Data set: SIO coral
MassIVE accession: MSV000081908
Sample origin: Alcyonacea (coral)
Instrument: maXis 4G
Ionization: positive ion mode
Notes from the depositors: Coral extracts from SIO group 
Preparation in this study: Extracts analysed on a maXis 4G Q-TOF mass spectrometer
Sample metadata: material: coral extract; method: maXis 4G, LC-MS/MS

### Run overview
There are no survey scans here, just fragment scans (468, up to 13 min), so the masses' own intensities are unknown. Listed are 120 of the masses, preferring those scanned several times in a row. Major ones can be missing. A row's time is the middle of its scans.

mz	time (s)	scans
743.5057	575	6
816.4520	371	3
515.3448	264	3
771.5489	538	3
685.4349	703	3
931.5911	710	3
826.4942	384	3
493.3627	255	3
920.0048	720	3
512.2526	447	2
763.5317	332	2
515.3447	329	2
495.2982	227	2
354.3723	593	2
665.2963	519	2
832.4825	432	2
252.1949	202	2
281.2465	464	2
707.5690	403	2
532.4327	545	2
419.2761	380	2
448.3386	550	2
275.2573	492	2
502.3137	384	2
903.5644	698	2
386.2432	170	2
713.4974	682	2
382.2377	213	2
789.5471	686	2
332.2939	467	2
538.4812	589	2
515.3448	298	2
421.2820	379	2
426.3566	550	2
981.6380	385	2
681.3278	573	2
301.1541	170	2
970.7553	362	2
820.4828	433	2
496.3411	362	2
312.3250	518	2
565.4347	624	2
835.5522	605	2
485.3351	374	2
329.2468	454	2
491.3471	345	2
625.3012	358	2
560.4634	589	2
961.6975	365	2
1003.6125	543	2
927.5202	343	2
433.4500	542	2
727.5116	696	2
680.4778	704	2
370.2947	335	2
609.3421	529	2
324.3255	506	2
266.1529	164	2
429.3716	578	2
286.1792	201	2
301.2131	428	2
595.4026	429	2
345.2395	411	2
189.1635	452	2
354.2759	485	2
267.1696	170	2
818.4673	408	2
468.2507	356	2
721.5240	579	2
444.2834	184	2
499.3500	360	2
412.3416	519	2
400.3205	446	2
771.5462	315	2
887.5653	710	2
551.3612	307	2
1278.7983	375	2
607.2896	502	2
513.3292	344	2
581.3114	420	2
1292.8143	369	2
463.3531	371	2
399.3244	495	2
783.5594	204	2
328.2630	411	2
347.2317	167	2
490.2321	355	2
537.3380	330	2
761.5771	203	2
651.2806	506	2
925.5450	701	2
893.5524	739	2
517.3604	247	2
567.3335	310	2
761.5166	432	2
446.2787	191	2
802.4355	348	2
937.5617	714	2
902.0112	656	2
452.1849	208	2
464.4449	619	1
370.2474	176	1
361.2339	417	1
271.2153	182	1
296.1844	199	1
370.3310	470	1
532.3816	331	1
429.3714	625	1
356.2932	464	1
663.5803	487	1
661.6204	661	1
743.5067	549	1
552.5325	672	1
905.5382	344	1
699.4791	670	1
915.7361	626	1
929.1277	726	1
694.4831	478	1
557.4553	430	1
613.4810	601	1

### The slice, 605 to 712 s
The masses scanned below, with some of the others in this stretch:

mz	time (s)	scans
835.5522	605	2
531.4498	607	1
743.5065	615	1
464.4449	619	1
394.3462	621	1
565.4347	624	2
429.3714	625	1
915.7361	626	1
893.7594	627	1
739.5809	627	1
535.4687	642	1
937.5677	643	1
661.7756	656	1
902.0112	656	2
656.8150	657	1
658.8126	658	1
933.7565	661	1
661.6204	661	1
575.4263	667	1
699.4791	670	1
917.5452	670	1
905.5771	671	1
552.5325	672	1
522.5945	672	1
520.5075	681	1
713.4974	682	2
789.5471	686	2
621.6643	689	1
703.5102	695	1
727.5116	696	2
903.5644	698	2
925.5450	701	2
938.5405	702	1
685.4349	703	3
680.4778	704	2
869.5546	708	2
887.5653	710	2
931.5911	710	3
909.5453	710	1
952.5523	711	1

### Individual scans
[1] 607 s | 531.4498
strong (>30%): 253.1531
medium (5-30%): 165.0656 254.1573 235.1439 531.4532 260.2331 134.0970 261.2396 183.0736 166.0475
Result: Formula candidates: C33H59N2O3+, score 0.22.

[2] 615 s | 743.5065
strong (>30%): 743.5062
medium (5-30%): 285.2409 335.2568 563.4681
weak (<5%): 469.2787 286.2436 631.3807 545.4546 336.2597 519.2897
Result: No annotation.

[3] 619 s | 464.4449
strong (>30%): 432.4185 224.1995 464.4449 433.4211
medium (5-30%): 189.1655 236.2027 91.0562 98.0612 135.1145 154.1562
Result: Ion formula probably C30H58NO2+. Estimated probability 0.62.
Fragment ions: 224.1995: C14H26NO+; 432.4185: C29H54NO+; 464.4449: C30H58NO2+ precursor

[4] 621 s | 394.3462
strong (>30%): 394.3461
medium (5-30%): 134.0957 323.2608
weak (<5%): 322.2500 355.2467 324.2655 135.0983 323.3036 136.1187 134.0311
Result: [M+H]+ of C28H43N; best candidate, uncertain: DODPA, CC(C)(C)CC(C)(C)c1ccc(Nc2ccc(C(C)(C)CC(C)(C)C)cc2)cc1. A better scan would help confirm this. Estimated probability 0.53.
Fragment ions: 134.0957: C9H12N+; 323.2608: C23H33N+•; 394.3461: C28H44N+ precursor
Possible structures for C28H43N [M+H]+ (probability): DODPA, CC(C)(C)CC(C)(C)c1ccc(Nc2ccc(C(C)(C)CC(C)(C)C)cc2)cc1: 53%; CCCCCC(C)(C)c1ccc(Nc2ccc(C(C)(C)CCCCC)cc2)cc1: 4%; CCC(C)(C)C(C)(C)c1ccc(Nc2ccc(C(C)(C)C(C)(C)CC)cc2)cc1: 3%; none of these: 40%

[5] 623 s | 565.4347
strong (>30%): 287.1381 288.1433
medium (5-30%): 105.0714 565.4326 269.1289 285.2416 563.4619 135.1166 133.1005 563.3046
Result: Small ions: 135.1166 C10H15+, 133.1005 C10H13+.

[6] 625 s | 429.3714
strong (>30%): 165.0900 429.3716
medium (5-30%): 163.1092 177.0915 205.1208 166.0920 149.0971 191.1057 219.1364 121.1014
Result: The ion is C29H49O2+. Estimated probability 0.98.
Fragment ions: 121.1014: C9H13+; 165.0900: C10H13O2+; 191.1057: C12H15O2+; 205.1208: C13H17O2+; 219.1364: C14H19O2+; 429.3716: C29H49O2+ precursor
Possible structures for C29H48O2 [M+H]+ (probability): Cc1c(C)c2c(c(C)c1O)CCC(C)(C=CCC(C)CCCC(C)CCCC(C)C)O2: 26%; none of these: 74%

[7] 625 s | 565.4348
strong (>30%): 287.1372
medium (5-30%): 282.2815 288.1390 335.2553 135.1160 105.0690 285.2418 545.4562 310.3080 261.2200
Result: Small ions: 135.1160 C10H15+, 105.0690 C8H9+.

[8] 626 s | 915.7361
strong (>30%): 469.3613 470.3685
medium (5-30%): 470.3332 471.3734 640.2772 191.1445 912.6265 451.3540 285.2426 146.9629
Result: The ion is C58H100NaO6+. Another ion of the same compound would help confirm this. Estimated probability 0.95.
Fragment ions: 285.2426: C17H33O3+; 469.3613: C29H50NaO3+; 470.3332: C28H47NaO4+•

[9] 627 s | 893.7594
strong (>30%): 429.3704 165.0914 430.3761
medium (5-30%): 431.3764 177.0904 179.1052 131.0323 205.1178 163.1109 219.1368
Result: The ion is C58H101O6+. Estimated probability 0.97.
Fragment ions: 163.1109: C11H15O+; 165.0914: C10H13O2+; 177.0904: C11H13O2+; 179.1052: C11H15O2+; 219.1368: C14H19O2+; 429.3704: C29H49O2+

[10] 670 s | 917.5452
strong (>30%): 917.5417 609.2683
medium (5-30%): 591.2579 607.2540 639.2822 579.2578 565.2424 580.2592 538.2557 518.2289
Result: Not annotated.

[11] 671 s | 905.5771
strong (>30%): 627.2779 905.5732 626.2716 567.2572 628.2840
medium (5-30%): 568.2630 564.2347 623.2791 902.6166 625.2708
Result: Ion formula probably C55H77N4O7+. Estimated probability 0.60. Likely class: Tetrapyrroles and derivatives.
Fragment ions: 564.2347: C35H34NO6+; 567.2572: C33H35N4O5+; 626.2716: C35H38N4O7+•; 627.2779: C35H39N4O7+; 905.5732: C55H77N4O7+ precursor
Possible structures for C55H76N4O7 [M+H]+ (probability): C=Cc1c2[nH]c(c1C)C=C1NC(C3=c4[nH]c(c(C)c4C(=O)C3C(=O)OC)=Cc3[nH]c(c(=CO)c3CC)=C2O)C(CCC(=O)OCC=C(C)CCCC(C)CCCC(C)CCCC(C)C)C1C: 9%; CCC1c2cc3[nH]c4c(c3C)C(=O)C(O)(C(=O)OC)c4c3nc(cc4[nH]c(cc(n2)C1C)c(C(C)=O)c4C)C(C)C3CCC(=O)OCC=C(C)CCCC(C)CCCC(C)CCCC(C)C: 8%; none of these: 83%

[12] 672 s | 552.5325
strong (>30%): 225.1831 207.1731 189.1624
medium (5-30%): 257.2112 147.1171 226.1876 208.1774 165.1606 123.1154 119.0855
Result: Formula candidates: C35H70NO3+, score 0.60. The first would be C35H69NO3 as [M+H]+. If C35H70NO3+: assigned ions: 257.2112 C15H29O3+, 225.1831 C14H25O2+, 207.1731 C14H23O+, 189.1624 C14H21+, 147.1171 C11H15+, 119.0855 C9H11+.

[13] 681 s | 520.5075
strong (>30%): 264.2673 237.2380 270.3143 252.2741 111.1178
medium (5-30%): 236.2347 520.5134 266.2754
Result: Level 3: Cer 18:1;O2/16:0 | C34H67NO3 | [M+H-H2O]+. Double-bond positions are not determined.
Fragment ions: 264.2673: C18H34N+; 270.3143: C18H40N+

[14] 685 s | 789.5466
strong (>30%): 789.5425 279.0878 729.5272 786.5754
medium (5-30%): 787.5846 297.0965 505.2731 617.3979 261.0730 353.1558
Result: Neutral losses: C2H4O2 to 729.5272.

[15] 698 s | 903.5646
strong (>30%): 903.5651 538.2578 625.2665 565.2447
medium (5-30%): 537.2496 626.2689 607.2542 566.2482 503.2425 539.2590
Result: Ion formula probably C55H75N4O7+. Another ion of the same compound would help confirm this. Estimated probability 0.60.
Fragment ions: 537.2496: C32H33N4O4+; 538.2578: C34H36NO5+; 565.2447: C33H33N4O5+; 607.2542: C35H35N4O6+; 625.2665: C35H37N4O7+; 903.5651: C55H75N4O7+ precursor

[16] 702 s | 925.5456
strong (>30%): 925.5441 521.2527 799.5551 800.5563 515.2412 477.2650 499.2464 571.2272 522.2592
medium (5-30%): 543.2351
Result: [M+Na]+ of C55H74N4O7; a weak lead is C=Cc1c(C)c2cc3nc(c4c5nc(cc6[nH]c(cc1[nH]2)c(C)c6CC)C(C)=C5C(=O)OC4(O)C(=O)OC)C(CCC(=O)OCC=C(C)CCCC(C)CCCC(C)CCCC(C)C)C3C or something close to it. Estimated probability 0.68.
Fragment ions: 799.5551: C54H73NO4+•; 925.5441: C55H74N4NaO7+ precursor

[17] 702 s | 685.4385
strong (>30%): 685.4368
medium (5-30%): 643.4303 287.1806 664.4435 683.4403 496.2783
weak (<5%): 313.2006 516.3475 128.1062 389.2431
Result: Ion formula probably C42H63NaO4P+. Another ion of the same compound would help confirm this.

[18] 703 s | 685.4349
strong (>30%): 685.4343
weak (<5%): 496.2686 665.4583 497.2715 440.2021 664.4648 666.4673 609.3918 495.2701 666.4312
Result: Ion formula probably C42H63NaO4P+. Another ion of the same compound would help confirm this.

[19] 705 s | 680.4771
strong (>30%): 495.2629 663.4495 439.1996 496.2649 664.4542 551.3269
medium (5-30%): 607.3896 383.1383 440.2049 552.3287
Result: [M+NH4]+ of C42H63O4P, probably Tris(2,4-di-tert-butylphenyl)phosphate, CC(C)(C)c1ccc(OP(=O)(Oc2ccc(C(C)(C)C)cc2C(C)(C)C)Oc2ccc(C(C)(C)C)cc2C(C)(C)C)c(C(C)(C)C)c1. Estimated probability 0.83.
Fragment ions: 383.1383: C22H24O4P+; 439.1996: C26H32O4P+; 495.2629: C30H40O4P+; 551.3269: C34H48O4P+; 607.3896: C38H56O4P+; 663.4495: C42H64O4P+
Possible structures for C42H63O4P [M+NH4]+ (probability): Tris(2,4-di-tert-butylphenyl)phosphate, CC(C)(C)c1ccc(OP(=O)(Oc2ccc(C(C)(C)C)cc2C(C)(C)C)Oc2ccc(C(C)(C)C)cc2C(C)(C)C)c(C(C)(C)C)c1: 83%; none of these: 17%

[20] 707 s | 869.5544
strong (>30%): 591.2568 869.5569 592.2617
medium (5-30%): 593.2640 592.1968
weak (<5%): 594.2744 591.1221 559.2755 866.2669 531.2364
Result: Ion formula probably C55H73N4O5+. Another ion of the same compound would help confirm this. Estimated probability 0.52.
Fragment ions: 591.2568: C35H35N4O5+; 869.5569: C55H73N4O5+ precursor

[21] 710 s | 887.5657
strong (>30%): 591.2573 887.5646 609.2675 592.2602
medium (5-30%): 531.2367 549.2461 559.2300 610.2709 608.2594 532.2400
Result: Ion formula probably C55H75N4O6+. A better scan would help confirm this. Estimated probability 0.68.
Fragment ions: 531.2367: C33H31N4O3+; 549.2461: C33H33N4O4+; 559.2300: C34H31N4O4+; 591.2573: C35H35N4O5+; 608.2594: C35H36N4O6+•; 609.2675: C35H37N4O6+; 887.5646: C55H75N4O6+ precursor
Possible structures for C55H74N4O6 [M+H]+ (probability): Bacteriochlorophyll B, CC=C1c2cc3[nH]c4c(c3C)C(=O)C(C(=O)OC)c4c3nc(cc4[nH]c(cc(n2)C1C)c(C(C)=O)c4C)C(C)C3CCC(=O)OCC=C(C)CCCC(C)CCCC(C)CCCC(C)C: 24%; C=Cc1c2[nH]c(c1C)C=C1NC(=C3c4[nH]c(c(C)c4C(=O)C3C(=O)OC)C=c3[nH]c(c(C=O)c3CC)=C2)C(CCC(=O)OCC=C(C)CCCC(C)CCCC(C)CCCC(C)C)C1C: 3%; none of these: 73%

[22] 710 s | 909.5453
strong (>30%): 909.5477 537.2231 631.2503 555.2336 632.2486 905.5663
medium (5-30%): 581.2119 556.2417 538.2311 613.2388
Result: Ion formula probably C55H74N4NaO6+. Estimated probability 0.58.
Fragment ions: 555.2336: C33H32N4NaO3+; 581.2119: C34H30N4NaO4+; 613.2388: C35H34N4NaO5+

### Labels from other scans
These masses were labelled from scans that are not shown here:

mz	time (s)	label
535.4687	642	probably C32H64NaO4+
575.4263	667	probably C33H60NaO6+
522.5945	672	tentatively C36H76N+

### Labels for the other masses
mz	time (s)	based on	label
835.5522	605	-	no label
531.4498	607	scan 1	no label
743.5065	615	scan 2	no label
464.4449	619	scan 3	tentatively C30H58NO2+
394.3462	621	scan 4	tentatively DODPA, C28H43N [M+H]+, usually a lab contaminant
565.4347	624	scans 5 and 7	no label
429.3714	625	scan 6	C29H49O2+
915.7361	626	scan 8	probably C58H100NaO6+
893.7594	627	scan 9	C58H101O6+
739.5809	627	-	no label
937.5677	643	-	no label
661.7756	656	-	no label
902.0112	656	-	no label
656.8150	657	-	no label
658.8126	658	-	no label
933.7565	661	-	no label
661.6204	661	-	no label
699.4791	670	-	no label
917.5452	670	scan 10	no label
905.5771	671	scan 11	tentatively C55H77N4O7+
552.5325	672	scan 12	no label
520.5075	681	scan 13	Cer 18:1;O2/16:0, C34H67NO3 [M+H-H2O]+
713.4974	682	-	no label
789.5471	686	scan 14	no label
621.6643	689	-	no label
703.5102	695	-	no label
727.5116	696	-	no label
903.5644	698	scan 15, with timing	probably [M+H]+ of the molecule that gives 925.5450 (C55H74N4O7)
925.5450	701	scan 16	tentatively C=Cc1c(C)c2cc3nc(c4c5nc(cc6[nH]c(cc1[nH]2)c(C)c6CC)C(C)=C5C(=O)OC4(O)C(=O)OC)C(CCC(=O)OCC=C(C)CCCC(C)CCCC(C)CCCC(C)C)C3C or an isomer, C55H74N4O7 [M+Na]+
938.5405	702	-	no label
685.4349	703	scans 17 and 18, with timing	probably [M+Na]+ of the molecule that gives 680.4778 (likely Tris(2,4-di-tert-butylphenyl)phosphate), usually a lab contaminant
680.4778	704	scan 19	likely Tris(2,4-di-tert-butylphenyl)phosphate, C42H63O4P [M+NH4]+, usually a lab contaminant
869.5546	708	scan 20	tentatively C55H73N4O5+
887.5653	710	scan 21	tentatively C55H75N4O6+
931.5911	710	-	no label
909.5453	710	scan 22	tentatively C55H74N4NaO6+
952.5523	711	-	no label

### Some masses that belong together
- At 701 s, 2 masses probably come from one molecule, tentatively C=Cc1c(C)c2cc3nc(c4c5nc(cc6[nH]c(cc1[nH]2)c(C)c6CC)C(C)=C5C(=O)OC4(O)C(=O)OC)C(CCC(=O)OCC=C(C)CCCC(C)CCCC(C)CCCC(C)C)C3C or an isomer (C55H74N4O7): 925.5450 [M+Na]+ and 903.5644 [M+H]+.
- At 704 s, 2 masses probably come from one molecule, likely Tris(2,4-di-tert-butylphenyl)phosphate (C42H63O4P), usually a lab contaminant: 680.4778 [M+NH4]+ and 685.4349 [M+Na]+.